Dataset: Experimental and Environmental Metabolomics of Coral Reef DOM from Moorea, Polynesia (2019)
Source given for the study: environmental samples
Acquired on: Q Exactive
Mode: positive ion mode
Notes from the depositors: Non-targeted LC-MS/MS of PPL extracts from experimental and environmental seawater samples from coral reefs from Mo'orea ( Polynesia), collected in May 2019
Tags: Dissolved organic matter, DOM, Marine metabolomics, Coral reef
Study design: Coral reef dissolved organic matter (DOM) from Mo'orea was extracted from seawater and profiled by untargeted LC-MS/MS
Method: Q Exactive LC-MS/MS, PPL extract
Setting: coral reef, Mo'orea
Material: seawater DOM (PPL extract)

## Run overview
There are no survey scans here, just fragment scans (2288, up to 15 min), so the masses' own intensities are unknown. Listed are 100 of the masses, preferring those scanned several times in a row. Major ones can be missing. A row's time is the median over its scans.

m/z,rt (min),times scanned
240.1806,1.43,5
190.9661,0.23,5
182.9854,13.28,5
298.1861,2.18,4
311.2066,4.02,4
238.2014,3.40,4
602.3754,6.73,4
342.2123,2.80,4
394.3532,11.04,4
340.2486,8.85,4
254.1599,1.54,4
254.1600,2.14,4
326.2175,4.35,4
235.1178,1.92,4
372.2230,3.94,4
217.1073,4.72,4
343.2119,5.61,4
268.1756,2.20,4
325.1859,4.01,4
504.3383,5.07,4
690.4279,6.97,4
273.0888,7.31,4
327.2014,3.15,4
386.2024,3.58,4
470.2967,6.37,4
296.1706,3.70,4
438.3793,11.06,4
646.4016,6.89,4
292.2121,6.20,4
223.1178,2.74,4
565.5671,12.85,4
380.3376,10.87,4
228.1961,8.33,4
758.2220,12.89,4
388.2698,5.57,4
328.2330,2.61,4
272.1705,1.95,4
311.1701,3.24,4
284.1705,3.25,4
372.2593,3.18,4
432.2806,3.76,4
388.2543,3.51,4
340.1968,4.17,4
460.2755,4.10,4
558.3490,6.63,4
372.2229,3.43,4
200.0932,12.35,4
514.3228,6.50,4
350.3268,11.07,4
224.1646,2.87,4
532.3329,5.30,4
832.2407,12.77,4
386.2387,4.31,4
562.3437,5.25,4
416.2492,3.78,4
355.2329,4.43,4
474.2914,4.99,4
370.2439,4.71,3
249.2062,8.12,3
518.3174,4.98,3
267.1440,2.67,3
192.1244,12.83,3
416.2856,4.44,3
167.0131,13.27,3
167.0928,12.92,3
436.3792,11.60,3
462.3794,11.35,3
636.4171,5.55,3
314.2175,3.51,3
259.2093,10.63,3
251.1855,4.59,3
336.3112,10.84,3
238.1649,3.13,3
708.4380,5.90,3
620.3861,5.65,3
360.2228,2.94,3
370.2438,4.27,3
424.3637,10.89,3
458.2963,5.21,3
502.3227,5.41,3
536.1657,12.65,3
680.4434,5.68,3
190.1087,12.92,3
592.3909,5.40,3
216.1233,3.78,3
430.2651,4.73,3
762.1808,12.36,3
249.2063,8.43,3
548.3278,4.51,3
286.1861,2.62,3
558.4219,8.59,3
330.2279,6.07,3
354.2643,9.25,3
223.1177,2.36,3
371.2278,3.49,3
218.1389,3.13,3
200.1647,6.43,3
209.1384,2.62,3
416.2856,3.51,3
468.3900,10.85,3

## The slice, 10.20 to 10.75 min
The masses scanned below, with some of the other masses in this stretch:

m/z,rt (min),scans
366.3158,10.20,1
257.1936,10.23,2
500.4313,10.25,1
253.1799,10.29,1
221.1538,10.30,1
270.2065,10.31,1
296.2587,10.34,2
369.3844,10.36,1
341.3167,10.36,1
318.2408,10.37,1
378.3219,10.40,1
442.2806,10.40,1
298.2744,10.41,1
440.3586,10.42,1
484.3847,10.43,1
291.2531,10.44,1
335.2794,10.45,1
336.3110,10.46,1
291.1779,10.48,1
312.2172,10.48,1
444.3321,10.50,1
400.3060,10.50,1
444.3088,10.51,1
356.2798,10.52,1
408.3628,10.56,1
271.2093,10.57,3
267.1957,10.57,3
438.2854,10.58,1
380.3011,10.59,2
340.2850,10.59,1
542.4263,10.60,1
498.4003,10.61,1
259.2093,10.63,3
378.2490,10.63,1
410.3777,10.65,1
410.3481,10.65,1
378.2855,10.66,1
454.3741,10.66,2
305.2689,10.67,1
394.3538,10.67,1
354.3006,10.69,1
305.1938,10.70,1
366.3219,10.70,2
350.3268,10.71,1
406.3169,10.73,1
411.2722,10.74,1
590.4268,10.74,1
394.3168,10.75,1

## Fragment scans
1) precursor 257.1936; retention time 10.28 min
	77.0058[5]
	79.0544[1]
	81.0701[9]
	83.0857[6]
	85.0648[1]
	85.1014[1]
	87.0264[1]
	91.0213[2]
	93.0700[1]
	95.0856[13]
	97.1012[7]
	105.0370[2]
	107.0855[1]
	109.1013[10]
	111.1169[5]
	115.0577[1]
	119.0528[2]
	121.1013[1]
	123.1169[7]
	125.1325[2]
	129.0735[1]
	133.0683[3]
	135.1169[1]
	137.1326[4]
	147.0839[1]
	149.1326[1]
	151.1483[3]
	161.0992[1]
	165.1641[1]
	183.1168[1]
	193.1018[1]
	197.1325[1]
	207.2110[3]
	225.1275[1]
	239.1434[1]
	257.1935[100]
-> Composition C15H29OS+; not identified further. Confidence 0.95.
Peaks: m/z 257.1935 C15H29OS+ precursor; m/z 207.2110 C15H27+ loss of H2OS; m/z 165.1641 C12H21+ loss of C3H8OS; m/z 161.0992 C8H17OS+ loss of C7H12; m/z 151.1483 C11H19+ loss of C4H10OS; m/z 149.1326 C11H17+; m/z 147.0839 C7H15OS+ loss of C8H14; m/z 137.1326 C10H17+ loss of C5H12OS; m/z 135.1169 C10H15+; m/z 133.0683 C6H13OS+ loss of C9H16; m/z 129.0735 C7H13S+ loss of C8H16O; m/z 125.1325 C9H17+ loss of C6H12OS; m/z 123.1169 C9H15+ loss of C6H14OS; m/z 121.1013 C9H13+; m/z 119.0528 C5H11OS+ loss of C10H18; m/z 115.0577 C6H11S+ loss of C9H18O; m/z 111.1169 C8H15+ loss of C7H14OS; m/z 109.1013 C8H13+ loss of C7H16OS; m/z 107.0855 C8H11+; m/z 105.0370 C4H9OS+ loss of C11H20; m/z 97.1012 C7H13+ loss of C8H16OS; m/z 95.0856 C7H11+ loss of C8H18OS; m/z 93.0700 C7H9+; m/z 91.0213 C3H7OS+ loss of C12H22; m/z 87.0264 C4H7S+ loss of C11H22O; m/z 85.1014 C6H13+ loss of C9H16OS; m/z 85.0648 C5H9O+ loss of C10H20S; m/z 83.0857 C6H11+ loss of C9H18OS; m/z 81.0701 C6H9+ loss of C9H20OS; m/z 79.0544 C6H7+; m/z 77.0058 C2H5OS+ loss of C13H24

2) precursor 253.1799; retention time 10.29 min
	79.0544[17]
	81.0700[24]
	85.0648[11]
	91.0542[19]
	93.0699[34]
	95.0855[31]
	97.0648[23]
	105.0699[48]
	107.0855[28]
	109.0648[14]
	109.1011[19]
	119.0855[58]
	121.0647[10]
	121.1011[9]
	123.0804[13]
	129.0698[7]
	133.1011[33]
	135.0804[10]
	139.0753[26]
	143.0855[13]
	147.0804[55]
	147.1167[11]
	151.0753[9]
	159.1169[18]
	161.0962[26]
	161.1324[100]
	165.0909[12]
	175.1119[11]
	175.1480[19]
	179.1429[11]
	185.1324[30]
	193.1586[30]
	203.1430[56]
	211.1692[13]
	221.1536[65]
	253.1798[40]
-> Composition C15H25O3+; not identified further. Confidence 1.00.
Peaks: m/z 253.1798 C15H25O3+ precursor; m/z 221.1536 C14H21O2+ loss of CH4O; m/z 211.1692 C13H23O2+ loss of C2H2O; m/z 203.1430 C14H19O+; m/z 193.1586 C13H21O+ loss of C2H4O2; m/z 185.1324 C14H17+; m/z 179.1429 C12H19O+ loss of C3H6O2; m/z 175.1480 C13H19+ loss of C2H6O3; m/z 175.1119 C12H15O+; m/z 165.0909 C10H13O2+ loss of C5H12O; m/z 161.1324 C12H17+ loss of C3H8O3; m/z 159.1169 C12H15+; m/z 151.0753 C9H11O2+ loss of C6H14O; m/z 147.1167 C11H15+ loss of C4H10O3; m/z 139.0753 C8H11O2+ loss of C7H14O; m/z 135.0804 C9H11O+ loss of C6H14O2; m/z 133.1011 C10H13+ loss of C5H12O3; m/z 129.0698 C10H9+; m/z 123.0804 C8H11O+ loss of C7H14O2; m/z 121.1011 C9H13+ loss of C6H12O3; m/z 121.0647 C8H9O+ loss of C7H16O2; m/z 119.0855 C9H11+ loss of C6H14O3; m/z 109.1011 C8H13+ loss of C7H12O3; m/z 109.0648 C7H9O+ loss of C8H16O2; m/z 107.0855 C8H11+ loss of C7H14O3; m/z 105.0699 C8H9+ loss of C7H16O3; m/z 97.0648 C6H9O+ loss of C9H16O2; m/z 95.0855 C7H11+ loss of C8H14O3; m/z 93.0699 C7H9+ loss of C8H16O3; m/z 91.0542 C7H7+ loss of C8H18O3; m/z 85.0648 C5H9O+ loss of C10H16O2; m/z 81.0700 C6H9+ loss of C9H16O3; m/z 79.0544 C6H7+ loss of C9H18O3

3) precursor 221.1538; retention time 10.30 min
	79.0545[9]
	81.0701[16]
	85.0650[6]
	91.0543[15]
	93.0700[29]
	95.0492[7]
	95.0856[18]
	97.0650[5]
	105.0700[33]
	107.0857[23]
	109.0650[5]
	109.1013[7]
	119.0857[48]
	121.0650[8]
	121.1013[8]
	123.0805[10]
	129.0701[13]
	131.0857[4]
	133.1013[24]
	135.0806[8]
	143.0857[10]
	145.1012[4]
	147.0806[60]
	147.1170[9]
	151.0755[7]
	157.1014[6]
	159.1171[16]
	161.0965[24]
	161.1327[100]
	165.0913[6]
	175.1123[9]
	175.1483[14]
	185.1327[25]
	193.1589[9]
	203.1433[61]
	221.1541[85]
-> Composition C14H21O2+; not identified further. Confidence 1.00.
Peaks: m/z 221.1541 C14H21O2+ precursor; m/z 203.1433 C14H19O+ loss of H2O; m/z 193.1589 C13H21O+ loss of CO; m/z 185.1327 C14H17+ loss of 2 H2O; m/z 175.1483 C13H19+ loss of CH2O2; m/z 175.1123 C12H15O+ loss of C2H6O; m/z 165.0913 C10H13O2+ loss of C4H8; m/z 161.1327 C12H17+ loss of C2H4O2; m/z 161.0965 C11H13O+ loss of C3H8O; m/z 159.1171 C12H15+ loss of C2H6O2; m/z 157.1014 C12H13+; m/z 151.0755 C9H11O2+ loss of C5H10; m/z 147.1170 C11H15+ loss of C3H6O2; m/z 147.0806 C10H11O+ loss of C4H10O; m/z 145.1012 C11H13+ loss of C3H8O2; m/z 143.0857 C11H11+; m/z 135.0806 C9H11O+ loss of C5H10O; m/z 133.1013 C10H13+ loss of C4H8O2; m/z 123.0805 C8H11O+ loss of C6H10O; m/z 121.1013 C9H13+ loss of C5H8O2; m/z 121.0650 C8H9O+ loss of C6H12O; m/z 119.0857 C9H11+ loss of C5H10O2; m/z 109.1013 C8H13+ loss of C6H8O2; m/z 109.0650 C7H9O+ loss of C7H12O; m/z 107.0857 C8H11+ loss of C6H10O2; m/z 105.0700 C8H9+ loss of C6H12O2; m/z 97.0650 C6H9O+ loss of C8H12O; m/z 95.0856 C7H11+ loss of C7H10O2; m/z 95.0492 C6H7O+ loss of C8H14O; m/z 93.0700 C7H9+ loss of C7H12O2; m/z 91.0543 C7H7+ loss of C7H14O2; m/z 85.0650 C5H9O+ loss of C9H12O; m/z 81.0701 C6H9+ loss of C8H12O2; m/z 79.0545 C6H7+ loss of C8H14O2

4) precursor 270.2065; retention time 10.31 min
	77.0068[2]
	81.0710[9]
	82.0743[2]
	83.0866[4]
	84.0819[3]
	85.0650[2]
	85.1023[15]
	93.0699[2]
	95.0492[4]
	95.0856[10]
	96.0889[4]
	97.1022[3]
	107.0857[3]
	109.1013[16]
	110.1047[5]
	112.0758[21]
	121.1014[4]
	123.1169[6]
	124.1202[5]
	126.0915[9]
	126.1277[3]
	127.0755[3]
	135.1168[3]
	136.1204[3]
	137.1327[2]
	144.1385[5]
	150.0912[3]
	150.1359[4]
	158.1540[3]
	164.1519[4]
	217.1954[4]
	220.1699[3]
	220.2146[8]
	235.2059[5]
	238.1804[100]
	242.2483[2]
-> Likely formula C15H27NO3 ([M+H]+, ion C15H28NO3+). Confidence 0.84.
Peaks: m/z 238.1804 C14H24NO2+ loss of CH4O; m/z 144.1385 C8H18NO+ loss of C7H10O2; m/z 126.0915 C7H12NO+ loss of C8H16O2; m/z 123.1169 C9H15+ loss of C6H13NO3; m/z 112.0758 C6H10NO+ loss of C9H18O2; m/z 109.1013 C8H13+ loss of C7H15NO3; m/z 95.0856 C7H11+ loss of C8H17NO3

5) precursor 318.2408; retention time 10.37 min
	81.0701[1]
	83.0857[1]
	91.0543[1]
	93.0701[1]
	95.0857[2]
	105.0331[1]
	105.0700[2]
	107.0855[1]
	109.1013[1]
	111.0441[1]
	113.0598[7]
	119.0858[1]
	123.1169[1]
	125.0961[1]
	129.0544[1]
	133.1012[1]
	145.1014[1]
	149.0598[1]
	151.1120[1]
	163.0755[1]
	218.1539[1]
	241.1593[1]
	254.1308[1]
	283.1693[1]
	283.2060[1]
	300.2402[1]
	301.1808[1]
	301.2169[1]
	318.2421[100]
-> A weak lead: FA 18:2;O amide, C18H33NO2, [M+Na]+. Another ion of the same compound would help confirm this. Confidence 0.51.
Peaks: m/z 318.2421 C18H33NNaO2+ precursor; m/z 151.1120 C10H15O+ loss of C8H18NNaO; m/z 145.1014 C11H13+; m/z 133.1012 C10H13+; m/z 125.0961 C8H13O+ loss of C10H20NNaO; m/z 123.1169 C9H15+ loss of C9H18NNaO2; m/z 119.0858 C9H11+; m/z 113.0598 C6H9O2+; m/z 111.0441 C6H7O2+; m/z 109.1013 C8H13+; m/z 107.0855 C8H11+; m/z 105.0700 C8H9+; m/z 105.0331 C7H5O+; m/z 95.0857 C7H11+; m/z 93.0701 C7H9+; m/z 91.0543 C7H7+; m/z 83.0857 C6H11+; m/z 81.0701 C6H9+

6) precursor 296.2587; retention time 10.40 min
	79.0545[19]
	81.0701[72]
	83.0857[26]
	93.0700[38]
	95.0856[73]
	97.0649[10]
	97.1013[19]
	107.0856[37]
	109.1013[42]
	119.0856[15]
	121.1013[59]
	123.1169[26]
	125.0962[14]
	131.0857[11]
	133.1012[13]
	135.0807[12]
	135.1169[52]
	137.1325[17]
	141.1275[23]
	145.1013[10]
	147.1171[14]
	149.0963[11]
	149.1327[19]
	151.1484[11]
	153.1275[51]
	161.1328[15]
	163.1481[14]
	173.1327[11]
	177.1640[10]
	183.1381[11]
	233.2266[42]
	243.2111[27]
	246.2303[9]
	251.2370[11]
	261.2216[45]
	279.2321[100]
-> Appears at about the same time as scan 5, and together they fit one molecule, C18H33NO2, as [M+Na]+ there and [M+H]+ here. That would make the ion C18H34NO2+.
Peaks: m/z 279.2321 C18H31O2+ loss of NH3; m/z 261.2216 C18H29O+ loss of H2O + NH3; m/z 251.2370 C17H31O+ loss of CH3NO; m/z 243.2111 C18H27+ loss of 2 H2O + NH3; m/z 233.2266 C17H29+ loss of CH5NO2; m/z 183.1381 C11H19O2+ loss of C7H15N; m/z 177.1640 C13H21+ loss of C5H13NO2; m/z 163.1481 C12H19+ loss of C6H15NO2; m/z 161.1328 C12H17+; m/z 153.1275 C10H17O+ loss of C8H17NO; m/z 151.1484 C11H19+ loss of C7H15NO2; m/z 149.1327 C11H17+ loss of C7H17NO2; m/z 149.0963 C10H13O+; m/z 147.1171 C11H15+; m/z 145.1013 C11H13+; m/z 141.1275 C9H17O+ loss of C9H17NO; m/z 137.1325 C10H17+ loss of C8H17NO2; m/z 135.1169 C10H15+ loss of C8H19NO2; m/z 135.0807 C9H11O+; m/z 133.1012 C10H13+; m/z 131.0857 C10H11+; m/z 125.0962 C8H13O+ loss of C10H21NO; m/z 123.1169 C9H15+ loss of C9H19NO2; m/z 121.1013 C9H13+ loss of C9H21NO2; m/z 119.0856 C9H11+; m/z 109.1013 C8H13+ loss of C10H21NO2; m/z 107.0856 C8H11+ loss of C10H23NO2; m/z 97.1013 C7H13+ loss of C11H21NO2; m/z 97.0649 C6H9O+ loss of C12H25NO; m/z 95.0856 C7H11+; m/z 93.0700 C7H9+; m/z 83.0857 C6H11+; m/z 81.0701 C6H9+; m/z 79.0545 C6H7+

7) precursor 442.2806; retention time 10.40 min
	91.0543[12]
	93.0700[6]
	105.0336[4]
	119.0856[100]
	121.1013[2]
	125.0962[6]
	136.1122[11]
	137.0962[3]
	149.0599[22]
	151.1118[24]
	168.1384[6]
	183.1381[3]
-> Tentative composition C23H40NO7+. A better scan would help confirm this. Confidence 0.78.
Peaks: m/z 168.1384 C10H18NO+; m/z 151.1118 C10H15O+; m/z 149.0599 C9H9O2+; m/z 125.0962 C8H13O+; m/z 119.0856 C9H11+; m/z 105.0336 C7H5O+; m/z 93.0700 C7H9+; m/z 91.0543 C7H7+

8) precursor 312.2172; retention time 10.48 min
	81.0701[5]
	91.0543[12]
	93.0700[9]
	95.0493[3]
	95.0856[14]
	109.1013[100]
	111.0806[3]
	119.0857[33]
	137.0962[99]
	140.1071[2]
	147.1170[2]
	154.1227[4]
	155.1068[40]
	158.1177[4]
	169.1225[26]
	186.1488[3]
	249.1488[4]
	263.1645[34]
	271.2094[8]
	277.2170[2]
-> Composition C17H30NO4+; not identified further. Confidence 1.00.
Peaks: m/z 263.1645 C16H23O3+; m/z 249.1488 C15H21O3+; m/z 169.1225 C10H17O2+ loss of C7H13NO2; m/z 155.1068 C9H15O2+ loss of C8H15NO2; m/z 154.1227 C9H16NO+ loss of C8H14O3; m/z 137.0962 C9H13O+ loss of C8H17NO3; m/z 119.0857 C9H11+ loss of C8H19NO4; m/z 109.1013 C8H13+; m/z 95.0856 C7H11+; m/z 93.0700 C7H9+; m/z 91.0543 C7H7+; m/z 81.0701 C6H9+

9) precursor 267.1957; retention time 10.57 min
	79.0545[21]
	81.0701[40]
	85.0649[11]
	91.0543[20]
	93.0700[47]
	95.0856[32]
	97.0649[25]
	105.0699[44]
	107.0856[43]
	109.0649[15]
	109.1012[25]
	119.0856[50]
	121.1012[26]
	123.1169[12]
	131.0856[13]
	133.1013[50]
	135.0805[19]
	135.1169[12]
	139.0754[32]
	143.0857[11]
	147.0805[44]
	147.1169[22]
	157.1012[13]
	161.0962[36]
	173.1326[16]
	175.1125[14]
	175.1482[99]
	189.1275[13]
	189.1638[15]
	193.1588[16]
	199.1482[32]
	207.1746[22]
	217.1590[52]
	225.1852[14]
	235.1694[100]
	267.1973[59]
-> Composition C16H27O3+; not identified further. Confidence 1.00.
Peaks: m/z 267.1973 C16H27O3+ precursor; m/z 235.1694 C15H23O2+ loss of CH4O; m/z 225.1852 C14H25O2+ loss of C2H2O; m/z 217.1590 C15H21O+; m/z 207.1746 C14H23O+ loss of C2H4O2; m/z 199.1482 C15H19+; m/z 193.1588 C13H21O+ loss of C3H6O2; m/z 189.1638 C14H21+ loss of C2H6O3; m/z 189.1275 C13H17O+; m/z 175.1482 C13H19+ loss of C3H8O3; m/z 173.1326 C13H17+; m/z 147.1169 C11H15+ loss of C5H12O3; m/z 143.0857 C11H11+; m/z 139.0754 C8H11O2+ loss of C8H16O; m/z 135.1169 C10H15+ loss of C6H12O3; m/z 135.0805 C9H11O+ loss of C7H16O2; m/z 133.1013 C10H13+ loss of C6H14O3; m/z 131.0856 C10H11+; m/z 123.1169 C9H15+ loss of C7H12O3; m/z 121.1012 C9H13+ loss of C7H14O3; m/z 119.0856 C9H11+ loss of C7H16O3; m/z 109.1012 C8H13+ loss of C8H14O3; m/z 109.0649 C7H9O+ loss of C9H18O2; m/z 107.0856 C8H11+ loss of C8H16O3; m/z 105.0699 C8H9+ loss of C8H18O3; m/z 97.0649 C6H9O+ loss of C10H18O2; m/z 95.0856 C7H11+ loss of C9H16O3; m/z 93.0700 C7H9+ loss of C9H18O3; m/z 91.0543 C7H7+ loss of C9H20O3; m/z 85.0649 C5H9O+ loss of C11H18O2; m/z 81.0701 C6H9+ loss of C10H18O3; m/z 79.0545 C6H7+ loss of C10H20O3

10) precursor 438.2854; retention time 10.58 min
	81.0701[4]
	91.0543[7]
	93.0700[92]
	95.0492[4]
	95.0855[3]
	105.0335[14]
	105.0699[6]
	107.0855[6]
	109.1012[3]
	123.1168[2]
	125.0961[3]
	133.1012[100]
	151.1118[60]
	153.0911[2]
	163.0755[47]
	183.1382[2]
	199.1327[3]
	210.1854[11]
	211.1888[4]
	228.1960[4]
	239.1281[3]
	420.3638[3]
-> Likely formula C24H36O6 ([M+NH4]+, ion C24H40NO6+). Confidence 0.85.
Peaks: m/z 210.1854 C13H24NO+; m/z 163.0755 C10H11O2+; m/z 151.1118 C10H15O+; m/z 133.1012 C10H13+; m/z 107.0855 C8H11+; m/z 105.0699 C8H9+; m/z 105.0335 C7H5O+; m/z 93.0700 C7H9+; m/z 91.0543 C7H7+; m/z 81.0701 C6H9+

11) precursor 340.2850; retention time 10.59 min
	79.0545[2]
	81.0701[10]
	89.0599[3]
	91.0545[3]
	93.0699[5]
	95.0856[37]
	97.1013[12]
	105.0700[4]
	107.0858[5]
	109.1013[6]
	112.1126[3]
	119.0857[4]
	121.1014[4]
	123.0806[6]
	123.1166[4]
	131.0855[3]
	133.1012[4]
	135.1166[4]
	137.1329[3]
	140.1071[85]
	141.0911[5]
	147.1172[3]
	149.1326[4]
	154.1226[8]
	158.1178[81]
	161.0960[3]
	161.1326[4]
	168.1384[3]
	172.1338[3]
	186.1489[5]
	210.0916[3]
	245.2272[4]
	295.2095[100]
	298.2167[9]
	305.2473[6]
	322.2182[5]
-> Likely formula C20H37NO3 ([M+H]+, ion C20H38NO3+). Confidence 0.78.
Peaks: m/z 305.2473 C20H33O2+ loss of H2O + NH3; m/z 245.2272 C18H29+; m/z 186.1489 C10H20NO2+ loss of C10H18O; m/z 158.1178 C8H16NO2+ loss of C12H22O; m/z 154.1226 C9H16NO+ loss of C11H22O2; m/z 141.0911 C8H13O2+ loss of C12H25NO; m/z 140.1071 C8H14NO+; m/z 133.1012 C10H13+; m/z 123.0806 C8H11O+; m/z 109.1013 C8H13+; m/z 107.0858 C8H11+; m/z 105.0700 C8H9+; m/z 97.1013 C7H13+; m/z 95.0856 C7H11+; m/z 93.0699 C7H9+; m/z 81.0701 C6H9+

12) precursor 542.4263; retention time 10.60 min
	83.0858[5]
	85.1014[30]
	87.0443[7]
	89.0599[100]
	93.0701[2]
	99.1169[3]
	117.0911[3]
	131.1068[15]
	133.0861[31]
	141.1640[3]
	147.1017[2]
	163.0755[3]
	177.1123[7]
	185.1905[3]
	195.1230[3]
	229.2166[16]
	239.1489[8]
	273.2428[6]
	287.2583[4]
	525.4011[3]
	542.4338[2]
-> [M+NH4]+ of C27H56O9; a weak lead is CCCCCCCCCCCOCCOCCOCCOCCOCCOCCOCCOCCO or something close to it. Confidence 0.50.
Peaks: m/z 273.2428 C16H33O3+; m/z 239.1489 C10H23O6+; m/z 229.2166 C14H29O2+; m/z 177.1123 C8H17O4+; m/z 133.0861 C6H13O3+; m/z 131.1068 C7H15O2+; m/z 89.0599 C4H9O2+; m/z 87.0443 C4H7O2+; m/z 85.1014 C6H13+; m/z 83.0858 C6H11+

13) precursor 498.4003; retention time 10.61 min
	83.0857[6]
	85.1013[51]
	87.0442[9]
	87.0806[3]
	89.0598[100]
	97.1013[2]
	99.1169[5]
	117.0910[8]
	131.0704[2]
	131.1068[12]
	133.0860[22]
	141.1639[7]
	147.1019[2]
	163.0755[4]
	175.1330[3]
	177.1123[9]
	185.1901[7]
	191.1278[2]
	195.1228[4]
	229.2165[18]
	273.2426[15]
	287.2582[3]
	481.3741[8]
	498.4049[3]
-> [M+NH4]+ of C25H52O8; a weak lead is CCCCCCCCCCCOCCOCCOCCOCCOCCOCCOCCO or something close to it. Confidence 0.51. Likely class: Organooxygen compounds.
Peaks: m/z 498.4049 C25H56NO8+ precursor; m/z 481.3741 C25H53O8+ loss of NH3; m/z 273.2426 C16H33O3+; m/z 229.2165 C14H29O2+; m/z 195.1228 C8H19O5+; m/z 185.1901 C12H25O+; m/z 177.1123 C8H17O4+; m/z 141.1639 C10H21+; m/z 133.0860 C6H13O3+; m/z 131.1068 C7H15O2+; m/z 117.0910 C6H13O2+; m/z 99.1169 C7H15+; m/z 89.0598 C4H9O2+; m/z 87.0442 C4H7O2+; m/z 85.1013 C6H13+; m/z 83.0857 C6H11+

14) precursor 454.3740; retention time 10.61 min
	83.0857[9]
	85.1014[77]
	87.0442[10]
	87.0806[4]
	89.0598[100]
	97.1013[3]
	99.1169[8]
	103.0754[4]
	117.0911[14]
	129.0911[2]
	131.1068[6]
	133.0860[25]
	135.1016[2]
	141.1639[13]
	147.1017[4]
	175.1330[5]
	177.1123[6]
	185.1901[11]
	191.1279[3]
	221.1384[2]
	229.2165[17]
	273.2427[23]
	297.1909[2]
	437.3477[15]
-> [M+NH4]+ of C23H48O7; a weak lead is CCCCCCCCCCCOCCOCCOCCOCCOCCOCCO or something close to it. Confidence 0.51. Likely class: Organooxygen compounds.
Peaks: m/z 437.3477 C23H49O7+ loss of NH3; m/z 229.2165 C14H29O2+; m/z 185.1901 C12H25O+; m/z 177.1123 C8H17O4+; m/z 175.1330 C9H19O3+; m/z 147.1017 C7H15O3+; m/z 141.1639 C10H21+; m/z 133.0860 C6H13O3+; m/z 131.1068 C7H15O2+; m/z 117.0911 C6H13O2+; m/z 99.1169 C7H15+; m/z 89.0598 C4H9O2+; m/z 87.0442 C4H7O2+; m/z 85.1014 C6H13+; m/z 83.0857 C6H11+

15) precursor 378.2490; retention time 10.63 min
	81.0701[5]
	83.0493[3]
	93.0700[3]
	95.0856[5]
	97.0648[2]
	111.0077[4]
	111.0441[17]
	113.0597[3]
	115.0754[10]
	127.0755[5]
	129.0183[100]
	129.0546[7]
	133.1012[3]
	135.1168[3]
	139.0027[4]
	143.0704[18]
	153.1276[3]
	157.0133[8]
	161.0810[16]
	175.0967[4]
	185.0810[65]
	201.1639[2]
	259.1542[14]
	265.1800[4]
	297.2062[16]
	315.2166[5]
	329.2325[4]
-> Tentatively Tributyl citrate, CCCCOC(=O)CC(O)(CC(=O)OCCCC)C(=O)OCCCC (C18H32O7, [M+NH4]+). Confidence 0.60. Likely class: Carboxylic acids and derivatives.
Structure candidates for C18H32O7 [M+NH4]+, most likely first: Tributyl citrate, CCCCOC(=O)CC(O)(CC(=O)OCCCC)C(=O)OCCCC, p=60%; tris(2-methylpropyl) 2-hydroxypropane-1,2,3-tricarboxylate, CC(C)COC(=O)CC(O)(CC(=O)OCC(C)C)C(=O)OCC(C)C, p=10%; CCCCOC(=O)CC(O)(CC(=O)OCC(C)C)C(=O)OCC(C)C, p=4%; something else, p=26%
Peaks: m/z 315.2166 C17H31O5+ loss of CH5NO2; m/z 297.2062 C17H29O4+; m/z 259.1542 C13H23O5+ loss of C5H13NO2; m/z 185.0810 C9H13O4+; m/z 175.0967 C8H15O4+; m/z 161.0810 C7H13O4+; m/z 157.0133 C6H5O5+; m/z 143.0704 C7H11O3+; m/z 129.0546 C6H9O3+; m/z 129.0183 C5H5O4+; m/z 127.0755 C7H11O2+; m/z 115.0754 C6H11O2+; m/z 111.0441 C6H7O2+; m/z 111.0077 C5H3O3+; m/z 95.0856 C7H11+; m/z 81.0701 C6H9+

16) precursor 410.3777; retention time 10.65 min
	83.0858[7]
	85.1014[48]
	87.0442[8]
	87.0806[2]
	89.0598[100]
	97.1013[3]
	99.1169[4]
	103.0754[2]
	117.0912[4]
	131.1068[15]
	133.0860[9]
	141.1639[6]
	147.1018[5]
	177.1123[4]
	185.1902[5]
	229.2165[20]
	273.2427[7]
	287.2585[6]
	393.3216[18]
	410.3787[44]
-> Tentative composition C27H49NNa+. Another ion of the same compound would help confirm this. Some main peaks are unassigned, so the spectrum may be mixed.

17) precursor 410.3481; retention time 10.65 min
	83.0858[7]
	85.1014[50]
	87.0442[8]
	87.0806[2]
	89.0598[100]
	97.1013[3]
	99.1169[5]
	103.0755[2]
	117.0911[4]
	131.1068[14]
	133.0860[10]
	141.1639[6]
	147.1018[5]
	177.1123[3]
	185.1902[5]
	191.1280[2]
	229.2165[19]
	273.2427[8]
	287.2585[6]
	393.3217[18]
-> [M+NH4]+ of C21H44O6; a weak lead is 2-[2-[2-[2-(2-undecoxyethoxy)ethoxy]ethoxy]ethoxy]ethanol, CCCCCCCCCCCOCCOCCOCCOCCOCCO or something close to it. Confidence 0.51.
Peaks: m/z 393.3217 C21H45O6+ loss of NH3; m/z 185.1902 C12H25O+; m/z 147.1018 C7H15O3+; m/z 141.1639 C10H21+; m/z 131.1068 C7H15O2+; m/z 117.0911 C6H13O2+; m/z 99.1169 C7H15+; m/z 87.0442 C4H7O2+; m/z 85.1014 C6H13+; m/z 83.0858 C6H11+

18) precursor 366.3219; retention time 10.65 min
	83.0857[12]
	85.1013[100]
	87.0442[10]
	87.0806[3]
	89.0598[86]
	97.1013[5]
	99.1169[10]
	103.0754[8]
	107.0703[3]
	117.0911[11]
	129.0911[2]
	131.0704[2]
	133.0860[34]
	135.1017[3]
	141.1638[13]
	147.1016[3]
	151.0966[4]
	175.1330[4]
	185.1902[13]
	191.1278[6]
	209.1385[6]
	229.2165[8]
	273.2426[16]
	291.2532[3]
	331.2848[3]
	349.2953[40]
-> Likely formula C19H40O5 ([M+NH4]+, ion C19H44NO5+). Confidence 0.99. Likely class: Organooxygen compounds.
Peaks: m/z 349.2953 C19H41O5+ loss of NH3; m/z 273.2426 C16H33O3+; m/z 209.1385 C9H21O5+ loss of C10H23N; m/z 191.1278 C9H19O4+; m/z 185.1902 C12H25O+; m/z 151.0966 C6H15O4+; m/z 141.1638 C10H21+; m/z 117.0911 C6H13O2+; m/z 103.0754 C5H11O2+; m/z 99.1169 C7H15+; m/z 97.1013 C7H13+; m/z 87.0442 C4H7O2+; m/z 85.1013 C6H13+; m/z 83.0857 C6H11+

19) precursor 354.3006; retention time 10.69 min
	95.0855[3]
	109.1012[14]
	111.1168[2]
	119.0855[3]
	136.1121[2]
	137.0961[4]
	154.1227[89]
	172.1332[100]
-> [M+H]+ of C21H39NO3; a weak lead is 2-[1-[(dodecanoylamino)methyl]cyclohexyl]acetic acid, CCCCCCCCCCCC(=O)NCC1(CC(=O)O)CCCCC1 or something close to it. Confidence 0.50.
Peaks: m/z 172.1332 C9H18NO2+ loss of C12H22O; m/z 154.1227 C9H16NO+; m/z 137.0961 C9H13O+; m/z 109.1012 C8H13+

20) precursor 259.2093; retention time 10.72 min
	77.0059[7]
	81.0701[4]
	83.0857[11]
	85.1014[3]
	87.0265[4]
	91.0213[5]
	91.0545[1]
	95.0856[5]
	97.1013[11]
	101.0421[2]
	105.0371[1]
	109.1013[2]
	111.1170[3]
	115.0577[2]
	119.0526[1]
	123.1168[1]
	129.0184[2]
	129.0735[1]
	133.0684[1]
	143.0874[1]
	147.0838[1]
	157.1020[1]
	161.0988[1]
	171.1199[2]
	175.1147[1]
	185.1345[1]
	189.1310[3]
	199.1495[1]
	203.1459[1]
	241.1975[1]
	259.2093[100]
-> Likely formula C15H30OS ([M+H]+, ion C15H31OS+). Confidence 0.92.
Peaks: m/z 259.2093 C15H31OS+ precursor; m/z 203.1459 C11H23OS+ loss of C4H8; m/z 189.1310 C10H21OS+ loss of C5H10; m/z 175.1147 C9H19OS+ loss of C6H12; m/z 171.1199 C10H19S+ loss of C5H12O; m/z 161.0988 C8H17OS+ loss of C7H14; m/z 147.0838 C7H15OS+ loss of C8H16; m/z 133.0684 C6H13OS+ loss of C9H18; m/z 129.0735 C7H13S+ loss of C8H18O; m/z 123.1168 C9H15+; m/z 119.0526 C5H11OS+ loss of C10H20; m/z 115.0577 C6H11S+ loss of C9H20O; m/z 111.1170 C8H15+ loss of C7H16OS; m/z 109.1013 C8H13+; m/z 105.0371 C4H9OS+ loss of C11H22; m/z 101.0421 C5H9S+ loss of C10H22O; m/z 97.1013 C7H13+ loss of C8H18OS; m/z 95.0856 C7H11+; m/z 91.0213 C3H7OS+ loss of C12H24; m/z 87.0265 C4H7S+ loss of C11H24O; m/z 85.1014 C6H13+ loss of C9H18OS; m/z 83.0857 C6H11+ loss of C9H20OS; m/z 81.0701 C6H9+; m/z 77.0059 C2H5OS+ loss of C13H26

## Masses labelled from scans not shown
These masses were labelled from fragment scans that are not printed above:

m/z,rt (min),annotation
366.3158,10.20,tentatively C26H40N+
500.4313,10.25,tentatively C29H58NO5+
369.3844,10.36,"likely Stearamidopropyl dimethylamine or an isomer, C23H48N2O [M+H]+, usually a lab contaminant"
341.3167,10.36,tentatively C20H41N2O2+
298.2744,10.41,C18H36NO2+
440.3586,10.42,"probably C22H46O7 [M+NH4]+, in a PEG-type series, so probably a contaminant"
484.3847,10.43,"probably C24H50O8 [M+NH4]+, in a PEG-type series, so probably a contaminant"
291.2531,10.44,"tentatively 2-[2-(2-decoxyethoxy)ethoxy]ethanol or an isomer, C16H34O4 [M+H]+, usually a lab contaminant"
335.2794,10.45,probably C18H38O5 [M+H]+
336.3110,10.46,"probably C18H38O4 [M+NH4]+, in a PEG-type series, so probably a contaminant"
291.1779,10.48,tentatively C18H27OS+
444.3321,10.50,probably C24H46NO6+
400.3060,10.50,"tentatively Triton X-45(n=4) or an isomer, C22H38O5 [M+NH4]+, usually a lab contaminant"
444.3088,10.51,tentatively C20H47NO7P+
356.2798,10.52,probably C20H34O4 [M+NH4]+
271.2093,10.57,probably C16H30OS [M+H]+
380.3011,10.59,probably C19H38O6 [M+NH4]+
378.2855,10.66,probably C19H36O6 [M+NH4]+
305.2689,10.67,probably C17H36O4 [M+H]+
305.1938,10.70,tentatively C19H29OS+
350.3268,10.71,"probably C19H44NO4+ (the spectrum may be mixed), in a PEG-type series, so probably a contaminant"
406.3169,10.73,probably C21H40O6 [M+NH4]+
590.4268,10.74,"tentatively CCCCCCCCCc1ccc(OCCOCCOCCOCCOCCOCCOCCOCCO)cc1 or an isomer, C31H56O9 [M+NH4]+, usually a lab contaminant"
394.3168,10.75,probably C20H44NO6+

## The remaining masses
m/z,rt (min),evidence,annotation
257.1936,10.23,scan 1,C15H29OS+
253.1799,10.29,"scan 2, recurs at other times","C15H25O3+ (perhaps background, or a peak's tail)"
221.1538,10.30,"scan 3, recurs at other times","C14H21O2+ (perhaps background, or a peak's tail)"
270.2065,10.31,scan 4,probably C15H27NO3 [M+H]+
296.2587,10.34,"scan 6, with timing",probably [M+H]+ of the molecule that gives 318.2408 (tentatively FA 18:2;O amide)
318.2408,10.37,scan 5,"tentatively FA 18:2;O amide, C18H33NO2 [M+Na]+"
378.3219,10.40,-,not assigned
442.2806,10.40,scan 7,tentatively C23H40NO7+
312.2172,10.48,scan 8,C17H30NO4+
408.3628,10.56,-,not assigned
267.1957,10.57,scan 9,C16H27O3+
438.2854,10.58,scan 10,probably C24H36O6 [M+NH4]+
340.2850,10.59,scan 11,probably C20H37NO3 [M+H]+
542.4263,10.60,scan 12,"tentatively CCCCCCCCCCCOCCOCCOCCOCCOCCOCCOCCOCCO or an isomer, C27H56O9 [M+NH4]+, usually a lab contaminant"
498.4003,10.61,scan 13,"tentatively CCCCCCCCCCCOCCOCCOCCOCCOCCOCCOCCO or an isomer, C25H52O8 [M+NH4]+, usually a lab contaminant"
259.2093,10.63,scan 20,probably C15H30OS [M+H]+
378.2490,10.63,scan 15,"tentatively Tributyl citrate, C18H32O7 [M+NH4]+, usually a lab contaminant"
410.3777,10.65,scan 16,tentatively C27H49NNa+ (the spectrum may be mixed)
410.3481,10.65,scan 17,"tentatively 2-[2-[2-[2-(2-undecoxyethoxy)ethoxy]ethoxy]ethoxy]ethanol or an isomer, C21H44O6 [M+NH4]+, usually a lab contaminant"
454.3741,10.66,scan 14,"tentatively CCCCCCCCCCCOCCOCCOCCOCCOCCOCCO or an isomer, C23H48O7 [M+NH4]+, usually a lab contaminant"
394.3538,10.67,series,"likely an ethoxylated polymer, one of a series with steps of C2H4O"
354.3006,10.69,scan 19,"tentatively 2-[1-[(dodecanoylamino)methyl]cyclohexyl]acetic acid or an isomer, C21H39NO3 [M+H]+"
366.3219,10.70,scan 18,"probably C19H40O5 [M+NH4]+, in a PEG-type series, so probably a contaminant"
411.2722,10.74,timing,probably [M+Na]+ of the molecule that gives 406.3169 (C21H40O6)

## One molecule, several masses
- At 10.37 min, 2 masses probably come from one molecule, tentatively FA 18:2;O amide (C18H33NO2): 318.2408 [M+Na]+ and 296.2587 [M+H]+.
- At 10.73 min, 2 masses probably come from one molecule, C21H40O6: 406.3169 [M+NH4]+ and 411.2722 [M+Na]+.